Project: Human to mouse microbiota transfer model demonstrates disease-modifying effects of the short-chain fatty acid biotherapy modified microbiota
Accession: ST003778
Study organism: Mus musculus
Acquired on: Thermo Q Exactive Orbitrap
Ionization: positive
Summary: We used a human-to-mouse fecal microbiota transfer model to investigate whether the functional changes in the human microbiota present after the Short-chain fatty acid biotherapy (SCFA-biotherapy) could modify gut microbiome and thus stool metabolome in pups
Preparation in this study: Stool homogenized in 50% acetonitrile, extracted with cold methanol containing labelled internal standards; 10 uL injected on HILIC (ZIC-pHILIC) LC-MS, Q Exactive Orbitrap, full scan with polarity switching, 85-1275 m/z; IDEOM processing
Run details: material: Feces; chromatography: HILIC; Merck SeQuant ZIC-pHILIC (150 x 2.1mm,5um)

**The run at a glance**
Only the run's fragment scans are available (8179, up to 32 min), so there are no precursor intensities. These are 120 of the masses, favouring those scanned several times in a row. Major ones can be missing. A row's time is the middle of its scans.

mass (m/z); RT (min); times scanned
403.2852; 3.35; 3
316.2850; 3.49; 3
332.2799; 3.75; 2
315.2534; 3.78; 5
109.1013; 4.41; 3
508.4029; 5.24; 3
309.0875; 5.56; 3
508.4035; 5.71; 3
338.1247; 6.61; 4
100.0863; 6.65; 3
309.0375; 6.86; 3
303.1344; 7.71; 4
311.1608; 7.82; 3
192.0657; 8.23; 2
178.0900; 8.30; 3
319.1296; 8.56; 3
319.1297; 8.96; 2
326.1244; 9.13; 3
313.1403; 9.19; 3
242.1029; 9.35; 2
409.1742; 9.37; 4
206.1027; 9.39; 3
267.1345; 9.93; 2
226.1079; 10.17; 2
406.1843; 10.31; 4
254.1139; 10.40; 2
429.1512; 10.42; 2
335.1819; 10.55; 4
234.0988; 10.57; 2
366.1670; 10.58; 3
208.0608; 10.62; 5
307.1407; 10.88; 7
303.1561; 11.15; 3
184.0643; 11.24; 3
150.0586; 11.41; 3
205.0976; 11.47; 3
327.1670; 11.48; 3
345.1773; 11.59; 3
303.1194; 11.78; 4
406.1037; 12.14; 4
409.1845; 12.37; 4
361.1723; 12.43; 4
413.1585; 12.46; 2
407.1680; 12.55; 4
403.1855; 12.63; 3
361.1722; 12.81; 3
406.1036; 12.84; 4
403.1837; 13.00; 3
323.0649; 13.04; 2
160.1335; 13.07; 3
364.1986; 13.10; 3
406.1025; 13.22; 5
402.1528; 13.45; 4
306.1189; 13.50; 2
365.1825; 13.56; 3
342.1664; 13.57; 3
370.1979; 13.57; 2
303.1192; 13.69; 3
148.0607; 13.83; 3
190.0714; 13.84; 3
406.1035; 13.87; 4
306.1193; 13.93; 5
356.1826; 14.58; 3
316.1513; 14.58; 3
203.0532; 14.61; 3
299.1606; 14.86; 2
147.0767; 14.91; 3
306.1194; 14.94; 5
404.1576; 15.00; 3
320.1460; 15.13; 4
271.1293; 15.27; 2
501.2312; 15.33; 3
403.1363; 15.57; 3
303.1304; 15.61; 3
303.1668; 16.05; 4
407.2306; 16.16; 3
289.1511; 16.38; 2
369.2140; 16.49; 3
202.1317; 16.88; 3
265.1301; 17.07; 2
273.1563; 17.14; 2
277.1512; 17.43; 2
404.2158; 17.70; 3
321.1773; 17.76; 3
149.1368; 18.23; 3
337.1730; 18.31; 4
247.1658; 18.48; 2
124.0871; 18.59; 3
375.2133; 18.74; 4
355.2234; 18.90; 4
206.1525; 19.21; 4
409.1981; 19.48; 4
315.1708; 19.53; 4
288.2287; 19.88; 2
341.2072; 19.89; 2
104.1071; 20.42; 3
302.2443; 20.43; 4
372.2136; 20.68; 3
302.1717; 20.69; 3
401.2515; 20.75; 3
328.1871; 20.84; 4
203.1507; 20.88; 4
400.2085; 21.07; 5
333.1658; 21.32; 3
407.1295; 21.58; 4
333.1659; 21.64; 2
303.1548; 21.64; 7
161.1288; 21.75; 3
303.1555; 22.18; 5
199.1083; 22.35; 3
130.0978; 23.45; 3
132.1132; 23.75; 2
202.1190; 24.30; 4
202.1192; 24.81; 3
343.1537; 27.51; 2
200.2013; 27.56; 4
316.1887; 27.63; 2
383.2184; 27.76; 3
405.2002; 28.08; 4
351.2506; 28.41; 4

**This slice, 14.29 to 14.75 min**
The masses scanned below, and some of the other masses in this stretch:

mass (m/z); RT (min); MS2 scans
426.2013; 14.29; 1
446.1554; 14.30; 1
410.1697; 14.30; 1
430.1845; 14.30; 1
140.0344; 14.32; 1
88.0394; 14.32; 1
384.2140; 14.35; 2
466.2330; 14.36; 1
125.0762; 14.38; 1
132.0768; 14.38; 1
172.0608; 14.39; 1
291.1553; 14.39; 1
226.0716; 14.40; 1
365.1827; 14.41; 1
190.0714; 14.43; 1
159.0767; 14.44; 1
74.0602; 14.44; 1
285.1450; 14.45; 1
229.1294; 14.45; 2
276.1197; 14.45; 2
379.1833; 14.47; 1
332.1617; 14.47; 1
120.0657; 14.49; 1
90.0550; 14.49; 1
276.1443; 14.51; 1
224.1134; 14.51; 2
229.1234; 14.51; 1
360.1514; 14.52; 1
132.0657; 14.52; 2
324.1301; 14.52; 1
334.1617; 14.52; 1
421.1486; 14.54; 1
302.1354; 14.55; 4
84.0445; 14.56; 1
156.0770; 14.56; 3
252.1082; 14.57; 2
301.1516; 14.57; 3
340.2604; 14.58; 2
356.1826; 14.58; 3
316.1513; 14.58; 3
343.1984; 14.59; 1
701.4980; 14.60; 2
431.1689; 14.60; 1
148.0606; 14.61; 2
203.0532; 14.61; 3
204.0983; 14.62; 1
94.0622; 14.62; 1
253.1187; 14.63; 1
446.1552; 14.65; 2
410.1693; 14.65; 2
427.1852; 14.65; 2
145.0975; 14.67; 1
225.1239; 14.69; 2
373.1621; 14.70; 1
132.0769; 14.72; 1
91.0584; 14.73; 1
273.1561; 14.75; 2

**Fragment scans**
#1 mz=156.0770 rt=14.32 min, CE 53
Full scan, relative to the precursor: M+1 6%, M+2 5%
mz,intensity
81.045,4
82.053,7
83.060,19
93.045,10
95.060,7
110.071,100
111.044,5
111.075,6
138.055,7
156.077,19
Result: Neutral formula C6H9N3O2 ([M+H]+); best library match histidine, SMILES NC(Cc1cnc[nH]1)C(=O)O. Compound class: Organic acids and derivatives / Carboxylic acids and derivatives.
Peak formulas, by exact mass: 81.045 C4H5N2+ from *Cc1cnc[nH]1; 83.060 C4H7N2+ from *Cc1cnc[nH]1; 93.045 C5H5N2+ (loss of CH5NO2); 95.060 C5H7N2+ (loss of CH3NO2); 110.071 C5H8N3+ histidine immonium; 156.077 precursor

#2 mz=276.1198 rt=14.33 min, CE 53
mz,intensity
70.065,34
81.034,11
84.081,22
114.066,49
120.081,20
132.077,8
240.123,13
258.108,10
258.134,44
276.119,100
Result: Ion formula probably C10H18N3O6+. The spectrum may be mixed.
Peak formulas, by exact mass: 70.065 C4H8N+; 81.034 C5H5O+; 84.081 C5H10N+; 114.066 C4H8N3O+; 120.081 C8H10N+; 132.077 C4H10N3O2+; 258.108 C10H16N3O5+ (loss of H2O); 276.119 precursor

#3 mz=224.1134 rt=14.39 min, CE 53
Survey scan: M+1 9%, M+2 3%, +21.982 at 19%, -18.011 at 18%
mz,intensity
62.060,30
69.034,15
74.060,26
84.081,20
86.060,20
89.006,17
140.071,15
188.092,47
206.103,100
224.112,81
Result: Likely formula C8H17NO6 ([M+H]+, ion C8H18NO6+).
Possible structures for C8H17NO6 [M+H]+ (probability): CC(NCC(O)C(O)C(O)CO)C(=O)O 20%; O=C(O)C(CC(O)C(O)CO)NCCO (in silico) 4%; CC(O)C(OC(CO)OCCN)C(=O)O 4%; something else 72%
Peak formulas, by exact mass: 62.060 C2H8NO+; 69.034 C4H5O+; 74.060 C3H8NO+; 84.081 C5H10N+; 86.060 C4H8NO+; 140.071 C7H10NO2+; 188.092 C8H14NO4+ (loss of 2 H2O); 206.103 C8H16NO5+ (loss of H2O); 224.112 precursor

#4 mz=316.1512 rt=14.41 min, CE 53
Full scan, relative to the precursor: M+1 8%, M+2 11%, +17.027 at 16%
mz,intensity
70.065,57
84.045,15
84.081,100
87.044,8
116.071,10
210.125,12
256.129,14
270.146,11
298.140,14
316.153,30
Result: Likely formula C13H21N3O6 ([M+H]+, ion C13H22N3O6+).
Possible structures for C13H21N3O6 [M+H]+ (probability): Trofinetide, CC1(C(=O)NC(CCC(=O)O)C(=O)O)CCCN1C(=O)CN 32%; something else 68%
Peak formulas, by exact mass: 70.065 C4H8N+; 84.045 C4H6NO+; 84.081 C5H10N+; 87.044 C4H7O2+; 116.071 C5H10NO2+; 210.125 C10H16N3O2+; 256.129 C11H18N3O4+ (loss of C2H4O2); 270.146 C12H20N3O4+ (loss of CH2O2); 298.140 C13H20N3O5+ (loss of H2O); 316.153 precursor

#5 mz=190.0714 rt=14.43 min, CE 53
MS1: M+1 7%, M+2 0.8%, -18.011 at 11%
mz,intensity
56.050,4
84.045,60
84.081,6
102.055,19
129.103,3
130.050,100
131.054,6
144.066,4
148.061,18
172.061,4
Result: [M+H]+, C7H11NO5, CC(=O)NC(CCC(=O)O)C(=O)O, N-acetyl-dl-glutamic acid [level 2]. Class: Organic acids and derivatives / Carboxylic acids and derivatives.
Peak formulas, by exact mass: 56.050 C3H6N+; 84.045 C4H6NO+; 102.055 C4H8NO2+ (loss of C3H4O3); 130.050 C5H8NO3+ from *CC(NC(C)=O)C(=O)O; 144.066 C6H10NO3+ (loss of CH2O2); 148.061 C5H10NO4+ (loss of C2H2O); 172.061 C7H10NO4+ (loss of H2O)

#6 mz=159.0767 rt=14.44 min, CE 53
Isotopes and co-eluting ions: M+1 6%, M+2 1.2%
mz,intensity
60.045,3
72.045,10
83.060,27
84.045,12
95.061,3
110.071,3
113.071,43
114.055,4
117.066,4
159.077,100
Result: Tentative: 5-hydroxyectoine (C6H10N2O3, [M+H]+), CC1=NC(C(=O)O)C(O)CN1, or a close isomer. Belongs to Organic acids and derivatives > Carboxylic acids and derivatives.
Peak formulas, by exact mass: 60.045 C2H6NO+ (loss of C4H5NO2); 72.045 C3H6NO+ (loss of C3H5NO2); 83.060 C4H7N2+ (loss of C2H4O3); 84.045 C4H6NO+ (loss of C2H5NO2); 95.061 C5H7N2+ (loss of CH2O2 + H2O); 113.071 C5H9N2O+ (loss of CH2O2); 117.066 C4H9N2O2+ (loss of C2H2O); 159.077 precursor

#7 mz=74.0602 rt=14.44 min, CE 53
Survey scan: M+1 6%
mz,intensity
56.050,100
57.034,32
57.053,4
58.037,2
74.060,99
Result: Likely formula C3H7NO ([M+H]+, ion C3H8NO+).
Possible structures for C3H7NO [M+H]+ (probability): Aminoacetone, CC(=O)CN 24%; Acetone oxime, CC(C)=NO 6%; N-Methylacetamide, CNC(C)=O 3%; 3-Aminopropanal, NCCC=O 3%; something else 64%
Peak formulas, by exact mass: 56.050 C3H6N+ (loss of H2O); 57.034 C3H5O+ (loss of NH3); 74.060 precursor

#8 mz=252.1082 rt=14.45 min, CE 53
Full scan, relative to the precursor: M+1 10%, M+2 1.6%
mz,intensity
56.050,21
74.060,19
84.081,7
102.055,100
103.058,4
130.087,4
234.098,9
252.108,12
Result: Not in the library, but it fragments like 3-hydroxybutyroyl homoserine (CC(O)CC(=O)NC(CCO)C(=O)O) offset by +46.0055 = +CH2O2. That gives C9H17NO7 ([M+H]+). Treat the relationship as a lead only.
Peak formulas, by exact mass: 56.050 C3H6N+; 74.060 C3H8NO+; 102.055 C4H8NO2+; 130.087 C6H12NO2+; 234.098 C9H16NO6+ (loss of H2O); 252.108 precursor

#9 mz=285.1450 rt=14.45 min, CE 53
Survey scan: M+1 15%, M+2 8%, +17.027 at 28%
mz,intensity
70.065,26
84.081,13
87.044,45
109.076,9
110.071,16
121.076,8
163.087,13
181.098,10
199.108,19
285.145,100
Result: Ion formula probably C13H21N2O5+.
Peak formulas, by exact mass: 70.065 C4H8N+; 84.081 C5H10N+; 87.044 C4H7O2+; 109.076 C6H9N2+; 121.076 C7H9N2+; 163.087 C9H11N2O+; 181.098 C9H13N2O2+; 199.108 C9H15N2O3+ (loss of C4H6O2); 285.145 precursor

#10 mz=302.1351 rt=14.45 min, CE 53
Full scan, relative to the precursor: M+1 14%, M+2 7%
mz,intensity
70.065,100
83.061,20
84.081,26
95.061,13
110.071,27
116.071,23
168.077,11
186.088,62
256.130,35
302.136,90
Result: Likely formula C12H19N3O6 ([M+H]+, ion C12H20N3O6+).
Possible structures for C12H19N3O6 [M+H]+ (probability): Glypromate, NCC(=O)N1CCCC1C(=O)NC(CCC(=O)O)C(=O)O 19%; something else 81%
Peak formulas, by exact mass: 70.065 C4H8N+; 83.061 C4H7N2+; 84.081 C5H10N+; 95.061 C5H7N2+; 110.071 C5H8N3+; 116.071 C5H10NO2+; 168.077 C7H10N3O2+; 186.088 C7H12N3O3+; 256.130 C11H18N3O4+ (loss of CH2O2); 302.136 precursor

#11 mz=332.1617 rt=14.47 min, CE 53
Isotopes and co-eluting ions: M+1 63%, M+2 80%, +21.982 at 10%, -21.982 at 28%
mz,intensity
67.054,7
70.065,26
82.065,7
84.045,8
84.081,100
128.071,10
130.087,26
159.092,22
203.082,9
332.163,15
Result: Fragments with one fitting formula: 159.092 C10H11N2+, 130.087 C6H12NO2+, 128.071 C6H10NO2+, 84.081 C5H10N+, 84.045 C4H6NO+, 82.065 C5H8N+, 70.065 C4H8N+, 67.054 C5H7+.

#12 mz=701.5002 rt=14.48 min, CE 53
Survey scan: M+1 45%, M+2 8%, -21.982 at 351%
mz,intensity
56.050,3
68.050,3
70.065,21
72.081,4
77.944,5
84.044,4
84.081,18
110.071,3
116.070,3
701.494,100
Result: Fragments with one fitting formula: 116.070 C5H10NO2+, 110.071 C5H8N3+, 84.081 C5H10N+, 84.044 C4H6NO+, 72.081 C4H10N+, 70.065 C4H8N+, 68.050 C4H6N+, 56.050 C3H6N+.

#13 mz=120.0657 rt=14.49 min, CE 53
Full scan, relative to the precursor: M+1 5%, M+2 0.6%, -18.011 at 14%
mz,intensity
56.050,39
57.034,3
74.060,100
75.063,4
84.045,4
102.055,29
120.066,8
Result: Likely formula C4H9NO3 ([M+H]+, ion C4H10NO3+). Likely class: Carboxylic acids and derivatives.
Possible structures for C4H9NO3 [M+H]+ (probability): threonine, CC(O)C(N)C(=O)O 16%; something else 84%
Peak formulas, by exact mass: 56.050 C3H6N+ (loss of CH2O2 + H2O); 74.060 C3H8NO+ (loss of CH2O2); 84.045 C4H6NO+ (loss of 2 H2O); 102.055 C4H8NO2+ (loss of H2O); 120.066 precursor

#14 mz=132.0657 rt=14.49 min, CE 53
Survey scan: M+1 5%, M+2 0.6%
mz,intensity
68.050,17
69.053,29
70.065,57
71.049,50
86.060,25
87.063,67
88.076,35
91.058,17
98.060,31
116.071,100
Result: Likely formula C5H9NO3 ([M+H]+, ion C5H10NO3+).

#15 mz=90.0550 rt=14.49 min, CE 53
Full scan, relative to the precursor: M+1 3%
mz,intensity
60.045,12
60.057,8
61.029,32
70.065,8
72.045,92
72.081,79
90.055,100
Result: Ion formula probably C3H8NO2+. May be an in-source fragment.
Peak formulas, by exact mass: 60.045 C2H6NO+ (loss of CH2O); 61.029 C2H5O2+ (loss of CH3N); 72.045 C3H6NO+ (loss of H2O); 90.055 precursor

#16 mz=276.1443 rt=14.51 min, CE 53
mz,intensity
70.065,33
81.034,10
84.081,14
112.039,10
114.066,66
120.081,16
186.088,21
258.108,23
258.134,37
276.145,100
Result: Ion formula probably C12H22NO6+. The spectrum may be mixed.
Peak formulas, by exact mass: 70.065 C4H8N+; 81.034 C5H5O+; 84.081 C5H10N+; 112.039 C5H6NO2+; 120.081 C8H10N+; 258.134 C12H20NO5+ (loss of H2O); 276.145 precursor

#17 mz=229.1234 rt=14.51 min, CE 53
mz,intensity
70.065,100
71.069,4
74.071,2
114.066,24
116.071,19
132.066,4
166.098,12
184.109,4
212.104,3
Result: Fragments with one fitting formula: 70.065 C4H8N+. The spectrum may be mixed.

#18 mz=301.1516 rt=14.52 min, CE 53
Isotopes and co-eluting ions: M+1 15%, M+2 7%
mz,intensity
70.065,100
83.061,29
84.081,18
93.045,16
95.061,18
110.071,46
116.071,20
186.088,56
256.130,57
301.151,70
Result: Likely formula C12H20N4O5 ([M+H]+, ion C12H21N4O5+). Likely class: Carboxylic acids and derivatives.
Possible structures for C12H20N4O5 [M+H]+ (probability): NC(CCCN=C1NC(=O)C(CC=C(O)CO)N1)C(=O)O (in silico) 11%; something else 89%
Peak formulas, by exact mass: 70.065 C4H8N+; 83.061 C4H7N2+; 84.081 C5H10N+; 93.045 C5H5N2+; 95.061 C5H7N2+; 110.071 C5H8N3+; 116.071 C5H10NO2+; 186.088 C7H12N3O3+; 256.130 C11H18N3O4+ (loss of CH3NO); 301.151 precursor

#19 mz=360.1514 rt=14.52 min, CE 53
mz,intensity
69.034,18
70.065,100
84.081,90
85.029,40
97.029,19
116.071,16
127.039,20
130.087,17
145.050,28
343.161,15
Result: Ranked ion formulas (unconfirmed): C12H26NO11+, score 0.15. Fragments with one fitting formula: 145.050 C6H9O4+, 130.087 C6H12NO2+, 127.039 C6H7O3+, 116.071 C5H10NO2+, 97.029 C5H5O2+, 85.029 C4H5O2+, 84.081 C5H10N+, 70.065 C4H8N+, 69.034 C4H5O+. The spectrum may be mixed.

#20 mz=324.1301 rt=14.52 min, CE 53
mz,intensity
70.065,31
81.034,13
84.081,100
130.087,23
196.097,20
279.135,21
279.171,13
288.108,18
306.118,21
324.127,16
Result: Ion formula probably C12H22NO9+. Another ion of the same compound would help confirm this. The spectrum may be mixed.
Peak formulas, by exact mass: 70.065 C4H8N+; 81.034 C5H5O+; 84.081 C5H10N+; 130.087 C6H12NO2+; 196.097 C10H14NO3+; 288.108 C12H18NO7+ (loss of 2 H2O); 306.118 C12H20NO8+ (loss of H2O); 324.127 precursor

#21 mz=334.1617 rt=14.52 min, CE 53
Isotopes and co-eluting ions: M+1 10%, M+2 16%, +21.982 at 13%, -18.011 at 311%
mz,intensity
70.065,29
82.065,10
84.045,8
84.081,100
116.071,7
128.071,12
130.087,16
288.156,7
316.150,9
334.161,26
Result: Likely formula C13H23N3O7 ([M+H]+, ion C13H24N3O7+).
Peak formulas, by exact mass: 70.065 C4H8N+; 82.065 C5H8N+; 84.045 C4H6NO+; 84.081 C5H10N+; 116.071 C5H10NO2+; 128.071 C6H10NO2+; 130.087 C6H12NO2+; 288.156 C12H22N3O5+ (loss of CH2O2); 316.150 C13H22N3O6+ (loss of H2O); 334.161 precursor

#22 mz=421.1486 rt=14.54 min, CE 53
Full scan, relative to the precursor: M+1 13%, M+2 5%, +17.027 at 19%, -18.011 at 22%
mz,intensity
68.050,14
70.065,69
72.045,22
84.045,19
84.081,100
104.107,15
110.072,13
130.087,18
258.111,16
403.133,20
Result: Ranked ion formulas (unconfirmed): C15H26N4O8P+, score 0.11. Fragments with one fitting formula: 130.087 C6H12NO2+, 110.072 C5H8N3+, 104.107 C5H14NO+, 84.081 C5H10N+, 84.045 C4H6NO+, 72.045 C3H6NO+, 70.065 C4H8N+, 68.050 C4H6N+.

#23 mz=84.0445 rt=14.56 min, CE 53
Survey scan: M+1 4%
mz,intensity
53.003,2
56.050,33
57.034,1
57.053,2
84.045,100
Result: The ion is C4H6NO+. May be an in-source fragment.
Peak formulas, by exact mass: 53.003 C3HO+ (loss of CH5N); 56.050 C3H6N+ (loss of CO); 84.045 precursor

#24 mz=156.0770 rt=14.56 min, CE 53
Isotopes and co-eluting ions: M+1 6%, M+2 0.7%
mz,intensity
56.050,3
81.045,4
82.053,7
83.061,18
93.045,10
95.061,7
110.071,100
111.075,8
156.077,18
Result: Level 2: histidine | C6H9N3O2 | [M+H]+ | O=C(O)C(N)Cc1cnc[nH]1. Class: Organic acids and derivatives / Carboxylic acids and derivatives.
Peak formulas, by exact mass: 56.050 C3H6N+; 81.045 C4H5N2+ from *Cc1cnc[nH]1; 83.061 C4H7N2+ from *Cc1cnc[nH]1; 93.045 C5H5N2+ (loss of CH5NO2); 95.061 C5H7N2+ (loss of CH3NO2); 110.071 C5H8N3+ histidine immonium; 156.077 precursor

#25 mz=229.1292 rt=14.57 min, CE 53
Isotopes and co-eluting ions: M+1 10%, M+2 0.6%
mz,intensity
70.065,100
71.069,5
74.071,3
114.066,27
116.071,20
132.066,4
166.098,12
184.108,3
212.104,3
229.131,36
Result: [M+H]+ of C9H16N4O3. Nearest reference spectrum N(delta)-(5-Methyl-4-oxo-2-imidazolin-2-yl)ornithine, CC1N=C(NCCCC(N)C(=O)O)NC1=O; the fit is partial, so an isomer is as likely. Could also be Cc1[nH]c(NCCCC(N)C(=O)O)nc1O. Class: Organic acids and derivatives / Carboxylic acids and derivatives.
Peak formulas, by exact mass: 70.065 C4H8N+; 114.066 C4H8N3O+; 116.071 C5H10NO2+; 166.098 C8H12N3O+ (loss of CH5NO2); 184.108 C8H14N3O2+ (loss of CH3NO); 212.104 C9H14N3O3+ (loss of NH3); 229.131 precursor

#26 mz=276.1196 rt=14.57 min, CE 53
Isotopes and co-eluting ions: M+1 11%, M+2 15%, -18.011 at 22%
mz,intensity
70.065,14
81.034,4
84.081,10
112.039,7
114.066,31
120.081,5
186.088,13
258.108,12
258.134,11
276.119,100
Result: Ion formula probably C10H18N3O6+.
Peak formulas, by exact mass: 70.065 C4H8N+; 81.034 C5H5O+; 84.081 C5H10N+; 112.039 C5H6NO2+; 114.066 C4H8N3O+; 120.081 C8H10N+; 186.088 C7H12N3O3+ (loss of C3H6O3); 258.108 C10H16N3O5+ (loss of H2O); 276.119 precursor

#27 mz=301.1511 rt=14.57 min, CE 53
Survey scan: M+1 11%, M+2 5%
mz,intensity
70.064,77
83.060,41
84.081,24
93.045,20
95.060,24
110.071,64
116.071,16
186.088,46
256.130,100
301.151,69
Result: Likely formula C12H20N4O5 ([M+H]+, ion C12H21N4O5+). Likely class: Carboxylic acids and derivatives.
Possible structures for C12H20N4O5 [M+H]+ (probability): NC(CCCN=C1NC(=O)C(CC=C(O)CO)N1)C(=O)O (in silico) 11%; something else 89%
Peak formulas, by exact mass: 70.064 C4H8N+; 83.060 C4H7N2+; 84.081 C5H10N+; 93.045 C5H5N2+; 95.060 C5H7N2+; 110.071 C5H8N3+; 116.071 C5H10NO2+; 186.088 C7H12N3O3+; 256.130 C11H18N3O4+ (loss of CH3NO); 301.151 precursor

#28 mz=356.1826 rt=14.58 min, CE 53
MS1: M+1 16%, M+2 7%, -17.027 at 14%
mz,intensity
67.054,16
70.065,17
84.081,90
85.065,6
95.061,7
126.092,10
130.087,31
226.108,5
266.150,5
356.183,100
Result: Ranked ion formulas (unconfirmed): C16H26N3O6+, score 0.64. If right, neutral C16H25N3O6, [M+H]+. Under C16H26N3O6+: peaks explained: 266.150 C13H20N3O3+, 226.108 C11H16NO4+, 130.087 C6H12NO2+, 126.092 C7H12NO+, 95.061 C5H7N2+, 85.065 C5H9O+, 84.081 C5H10N+, 70.065 C4H8N+, 67.054 C5H7+.

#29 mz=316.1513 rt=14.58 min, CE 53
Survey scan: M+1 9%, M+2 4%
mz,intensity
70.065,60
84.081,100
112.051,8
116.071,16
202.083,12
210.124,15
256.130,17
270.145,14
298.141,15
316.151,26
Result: Comes out with scan 21, and together they fit one molecule, C13H23N3O7, as [M+H]+ there and [M+H-H2O]+ here. The ion is then C13H22N3O6+.
Possible structures for C13H21N3O6 [M+H]+ (probability): Trofinetide, CC1(C(=O)NC(CCC(=O)O)C(=O)O)CCCN1C(=O)CN 32%; something else 68%
Peak formulas, by exact mass: 70.065 C4H8N+; 84.081 C5H10N+; 112.051 C4H6N3O+; 116.071 C5H10NO2+; 202.083 C7H12N3O4+; 210.124 C10H16N3O2+; 256.130 C11H18N3O4+ (loss of C2H4O2); 270.145 C12H20N3O4+ (loss of CH2O2); 298.141 C13H20N3O5+ (loss of H2O); 316.151 precursor

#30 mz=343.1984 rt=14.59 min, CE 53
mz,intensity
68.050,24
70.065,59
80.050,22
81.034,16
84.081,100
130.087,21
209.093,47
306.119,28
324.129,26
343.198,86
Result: Ion formula probably C15H27N4O5+. The call may need more than this one scan. The spectrum may be mixed.
Peak formulas, by exact mass: 68.050 C4H6N+; 70.065 C4H8N+; 80.050 C5H6N+; 81.034 C5H5O+; 84.081 C5H10N+; 130.087 C6H12NO2+; 209.093 C10H13N2O3+; 343.198 precursor

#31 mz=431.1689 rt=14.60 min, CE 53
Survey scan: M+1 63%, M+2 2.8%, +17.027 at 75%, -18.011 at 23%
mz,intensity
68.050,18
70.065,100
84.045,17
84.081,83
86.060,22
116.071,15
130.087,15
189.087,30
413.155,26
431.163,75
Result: Fragments with one fitting formula: 130.087 C6H12NO2+, 116.071 C5H10NO2+, 86.060 C4H8NO+, 84.081 C5H10N+, 84.045 C4H6NO+, 70.065 C4H8N+, 68.050 C4H6N+.

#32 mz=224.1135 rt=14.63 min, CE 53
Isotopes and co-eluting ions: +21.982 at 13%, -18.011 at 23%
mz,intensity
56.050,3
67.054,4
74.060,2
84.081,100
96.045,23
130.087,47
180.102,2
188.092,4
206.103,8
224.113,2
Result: Likely formula C8H17NO6 ([M+H]+, ion C8H18NO6+).
Possible structures for C8H17NO6 [M+H]+ (probability): O=CC(NCCO)C(O)C(O)C(O)CO (in silico) 5%; OCCN1C(O)C(O)C(O)C(O)C1CO 4%; N-(1,3,4,5,6-pentahydroxyhexan-2-yl)acetamide, CC(=O)NC(CO)C(O)C(O)C(O)CO 3%; something else 88%
Peak formulas, by exact mass: 67.054 C5H7+; 84.081 C5H10N+; 96.045 C5H6NO+; 130.087 C6H12NO2+ (loss of C2H6O4); 206.103 C8H16NO5+ (loss of H2O); 224.113 precursor

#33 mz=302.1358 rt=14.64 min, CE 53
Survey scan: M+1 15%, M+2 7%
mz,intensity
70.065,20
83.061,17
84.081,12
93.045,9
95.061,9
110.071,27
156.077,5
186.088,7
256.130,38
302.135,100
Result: Likely formula C12H19N3O6 ([M+H]+, ion C12H20N3O6+). Likely class: Carboxylic acids and derivatives.
Peak formulas, by exact mass: 70.065 C4H8N+; 83.061 C4H7N2+; 84.081 C5H10N+; 93.045 C5H5N2+; 95.061 C5H7N2+; 110.071 C5H8N3+; 156.077 C6H10N3O2+; 186.088 C7H12N3O3+; 256.130 C11H18N3O4+ (loss of CH2O2); 302.135 precursor

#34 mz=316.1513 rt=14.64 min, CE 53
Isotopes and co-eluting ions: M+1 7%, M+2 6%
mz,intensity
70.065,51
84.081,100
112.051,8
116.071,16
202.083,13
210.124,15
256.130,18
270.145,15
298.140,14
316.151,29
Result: Comes out with scan 21, and the two masses fit one molecule, C13H23N3O7, as [M+H]+ there and [M+H-H2O]+ here. That would make the ion C13H22N3O6+.
Possible structures for C13H21N3O6 [M+H]+ (probability): Trofinetide, CC1(C(=O)NC(CCC(=O)O)C(=O)O)CCCN1C(=O)CN 32%; something else 68%
Peak formulas, by exact mass: 70.065 C4H8N+; 84.081 C5H10N+; 112.051 C4H6N3O+; 116.071 C5H10NO2+; 202.083 C7H12N3O4+; 210.124 C10H16N3O2+; 256.130 C11H18N3O4+ (loss of C2H4O2); 270.145 C12H20N3O4+ (loss of CH2O2); 298.140 C13H20N3O5+ (loss of H2O); 316.151 precursor

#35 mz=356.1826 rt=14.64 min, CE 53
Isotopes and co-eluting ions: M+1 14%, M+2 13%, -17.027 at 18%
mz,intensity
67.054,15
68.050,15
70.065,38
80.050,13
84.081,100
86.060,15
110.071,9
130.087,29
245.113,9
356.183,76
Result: Ranked ion formulas (unconfirmed): C16H26N3O6+, score 0.72. If right, neutral C16H25N3O6, [M+H]+. Under C16H26N3O6+: assigned product ions: 245.113 C10H17N2O5+, 130.087 C6H12NO2+, 110.071 C5H8N3+, 86.060 C4H8NO+, 84.081 C5H10N+, 80.050 C5H6N+, 70.065 C4H8N+, 68.050 C4H6N+, 67.054 C5H7+.

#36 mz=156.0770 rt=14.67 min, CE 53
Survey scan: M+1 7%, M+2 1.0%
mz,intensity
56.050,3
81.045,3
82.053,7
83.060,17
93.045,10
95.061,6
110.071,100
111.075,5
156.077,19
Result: C6H9N3O2, seen as [M+H]+. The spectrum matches histidine, NC(Cc1cnc[nH]1)C(=O)O (MSI level 2). Class: Organic acids and derivatives > Carboxylic acids and derivatives.
Peak formulas, by exact mass: 56.050 C3H6N+; 81.045 C4H5N2+ from *Cc1cnc[nH]1; 83.060 C4H7N2+ from *Cc1cnc[nH]1; 93.045 C5H5N2+ (loss of CH5NO2); 95.061 C5H7N2+ (loss of CH3NO2); 110.071 C5H8N3+ histidine immonium; 156.077 precursor

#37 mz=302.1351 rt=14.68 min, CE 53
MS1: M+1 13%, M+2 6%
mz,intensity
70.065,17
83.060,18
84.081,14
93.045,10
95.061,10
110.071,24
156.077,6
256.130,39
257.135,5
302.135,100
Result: Likely formula C12H19N3O6 ([M+H]+, ion C12H20N3O6+). Likely class: Carboxylic acids and derivatives.
Peak formulas, by exact mass: 70.065 C4H8N+; 83.060 C4H7N2+; 84.081 C5H10N+; 93.045 C5H5N2+; 95.061 C5H7N2+; 110.071 C5H8N3+; 156.077 C6H10N3O2+; 256.130 C11H18N3O4+ (loss of CH2O2); 302.135 precursor

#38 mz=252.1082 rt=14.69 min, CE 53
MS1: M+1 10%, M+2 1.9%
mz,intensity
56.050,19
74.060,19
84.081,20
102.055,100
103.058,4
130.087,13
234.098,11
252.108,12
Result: Likely formula C9H17NO7 ([M+H]+, ion C9H18NO7+). Likely class: Carboxylic acids and derivatives.
Peak formulas, by exact mass: 56.050 C3H6N+; 74.060 C3H8NO+; 84.081 C5H10N+; 102.055 C4H8NO2+; 130.087 C6H12NO2+; 234.098 C9H16NO6+ (loss of H2O); 252.108 precursor

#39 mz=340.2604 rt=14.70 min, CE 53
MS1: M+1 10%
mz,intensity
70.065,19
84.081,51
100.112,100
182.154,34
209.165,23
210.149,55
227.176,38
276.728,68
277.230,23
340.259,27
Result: Fragments with one fitting formula: 100.112 C6H14N+, 84.081 C5H10N+, 70.065 C4H8N+.

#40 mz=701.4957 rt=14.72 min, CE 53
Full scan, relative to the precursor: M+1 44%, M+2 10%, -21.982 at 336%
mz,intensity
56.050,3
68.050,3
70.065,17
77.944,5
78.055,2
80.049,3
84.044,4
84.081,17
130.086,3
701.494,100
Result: Fragments with one fitting formula: 130.086 C6H12NO2+, 84.081 C5H10N+, 84.044 C4H6NO+, 80.049 C5H6N+, 78.055 C2H8NO2+, 70.065 C4H8N+, 68.050 C4H6N+, 56.050 C3H6N+.

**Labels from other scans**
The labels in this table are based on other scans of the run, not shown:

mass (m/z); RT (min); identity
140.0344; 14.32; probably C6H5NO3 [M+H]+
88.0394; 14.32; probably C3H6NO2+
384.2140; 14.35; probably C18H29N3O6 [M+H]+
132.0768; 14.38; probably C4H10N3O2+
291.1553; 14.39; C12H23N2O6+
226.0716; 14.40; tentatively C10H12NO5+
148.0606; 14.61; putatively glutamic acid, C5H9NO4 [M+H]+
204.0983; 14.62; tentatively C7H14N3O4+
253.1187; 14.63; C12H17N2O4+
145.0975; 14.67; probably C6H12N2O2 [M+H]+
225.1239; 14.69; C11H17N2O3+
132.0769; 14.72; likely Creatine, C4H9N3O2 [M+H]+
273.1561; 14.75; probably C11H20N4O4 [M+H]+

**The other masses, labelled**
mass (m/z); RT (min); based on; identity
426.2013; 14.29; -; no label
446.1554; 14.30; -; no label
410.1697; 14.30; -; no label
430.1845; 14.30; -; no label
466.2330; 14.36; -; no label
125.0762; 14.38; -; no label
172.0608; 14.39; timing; probably [M+H-H2O]+ of the molecule that gives 190.0714 (putatively N-acetyl-dl-glutamic acid)
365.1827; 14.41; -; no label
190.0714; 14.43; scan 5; putatively N-acetyl-dl-glutamic acid, C7H11NO5 [M+H]+
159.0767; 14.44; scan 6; tentatively 5-hydroxyectoine or an isomer, C6H10N2O3 [M+H]+
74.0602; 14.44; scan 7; probably C3H7NO [M+H]+
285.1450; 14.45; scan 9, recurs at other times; tentatively C13H21N2O5+ (perhaps background, or a peak's tail)
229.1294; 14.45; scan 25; tentatively N(delta)-(5-Methyl-4-oxo-2-imidazolin-2-yl)ornithine or an isomer, C9H16N4O3 [M+H]+
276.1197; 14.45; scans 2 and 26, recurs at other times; tentatively C10H18N3O6+ (the spectrum may be mixed) (perhaps background, or a peak's tail)
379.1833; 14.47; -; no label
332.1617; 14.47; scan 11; no label
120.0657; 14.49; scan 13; probably C4H9NO3 [M+H]+
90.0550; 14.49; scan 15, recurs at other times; tentatively C3H8NO2+ (perhaps background, or a peak's tail)
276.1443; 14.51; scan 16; tentatively C12H22NO6+ (the spectrum may be mixed)
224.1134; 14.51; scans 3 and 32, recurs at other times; probably C8H17NO6 [M+H]+ (perhaps background, or a peak's tail)
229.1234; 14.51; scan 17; no label
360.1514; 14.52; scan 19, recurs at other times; no label (perhaps background, or a peak's tail)
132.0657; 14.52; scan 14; probably C5H9NO3 [M+H]+
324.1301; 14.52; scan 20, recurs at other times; tentatively C12H22NO9+ (the spectrum may be mixed) (perhaps background, or a peak's tail)
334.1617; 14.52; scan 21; probably C13H23N3O7 [M+H]+
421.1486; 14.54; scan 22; no label
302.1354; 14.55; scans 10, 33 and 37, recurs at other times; probably C12H19N3O6 [M+H]+ (perhaps background, or a peak's tail)
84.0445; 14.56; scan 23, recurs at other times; C4H6NO+ (perhaps background, or a peak's tail)
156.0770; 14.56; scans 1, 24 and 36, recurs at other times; putatively histidine, C6H9N3O2 [M+H]+ (perhaps background, or a peak's tail)
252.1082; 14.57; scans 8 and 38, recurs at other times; probably C9H17NO7 [M+H]+ (perhaps background, or a peak's tail)
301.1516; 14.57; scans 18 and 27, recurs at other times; probably C12H20N4O5 [M+H]+ (perhaps background, or a peak's tail)
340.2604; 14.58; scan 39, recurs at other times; no label (perhaps background, or a peak's tail)
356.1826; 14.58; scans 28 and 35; no label
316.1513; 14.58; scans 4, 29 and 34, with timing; probably [M+H-H2O]+ of the molecule that gives 334.1617 (C13H23N3O7)
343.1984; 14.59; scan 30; tentatively C15H27N4O5+ (the spectrum may be mixed)
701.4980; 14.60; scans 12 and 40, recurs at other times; no label (perhaps background, or a peak's tail)
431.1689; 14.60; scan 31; no label
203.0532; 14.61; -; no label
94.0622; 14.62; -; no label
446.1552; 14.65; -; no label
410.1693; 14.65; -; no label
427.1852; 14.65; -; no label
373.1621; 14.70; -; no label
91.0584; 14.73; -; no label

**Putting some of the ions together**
- At 14.43 min, 2 masses probably come from one molecule, putatively N-acetyl-dl-glutamic acid (C7H11NO5): 190.0714 [M+H]+ and 172.0608 [M+H-H2O]+.
- At 14.52 min, 2 masses probably come from one molecule, C13H23N3O7: 334.1617 [M+H]+ and 316.1513 [M+H-H2O]+.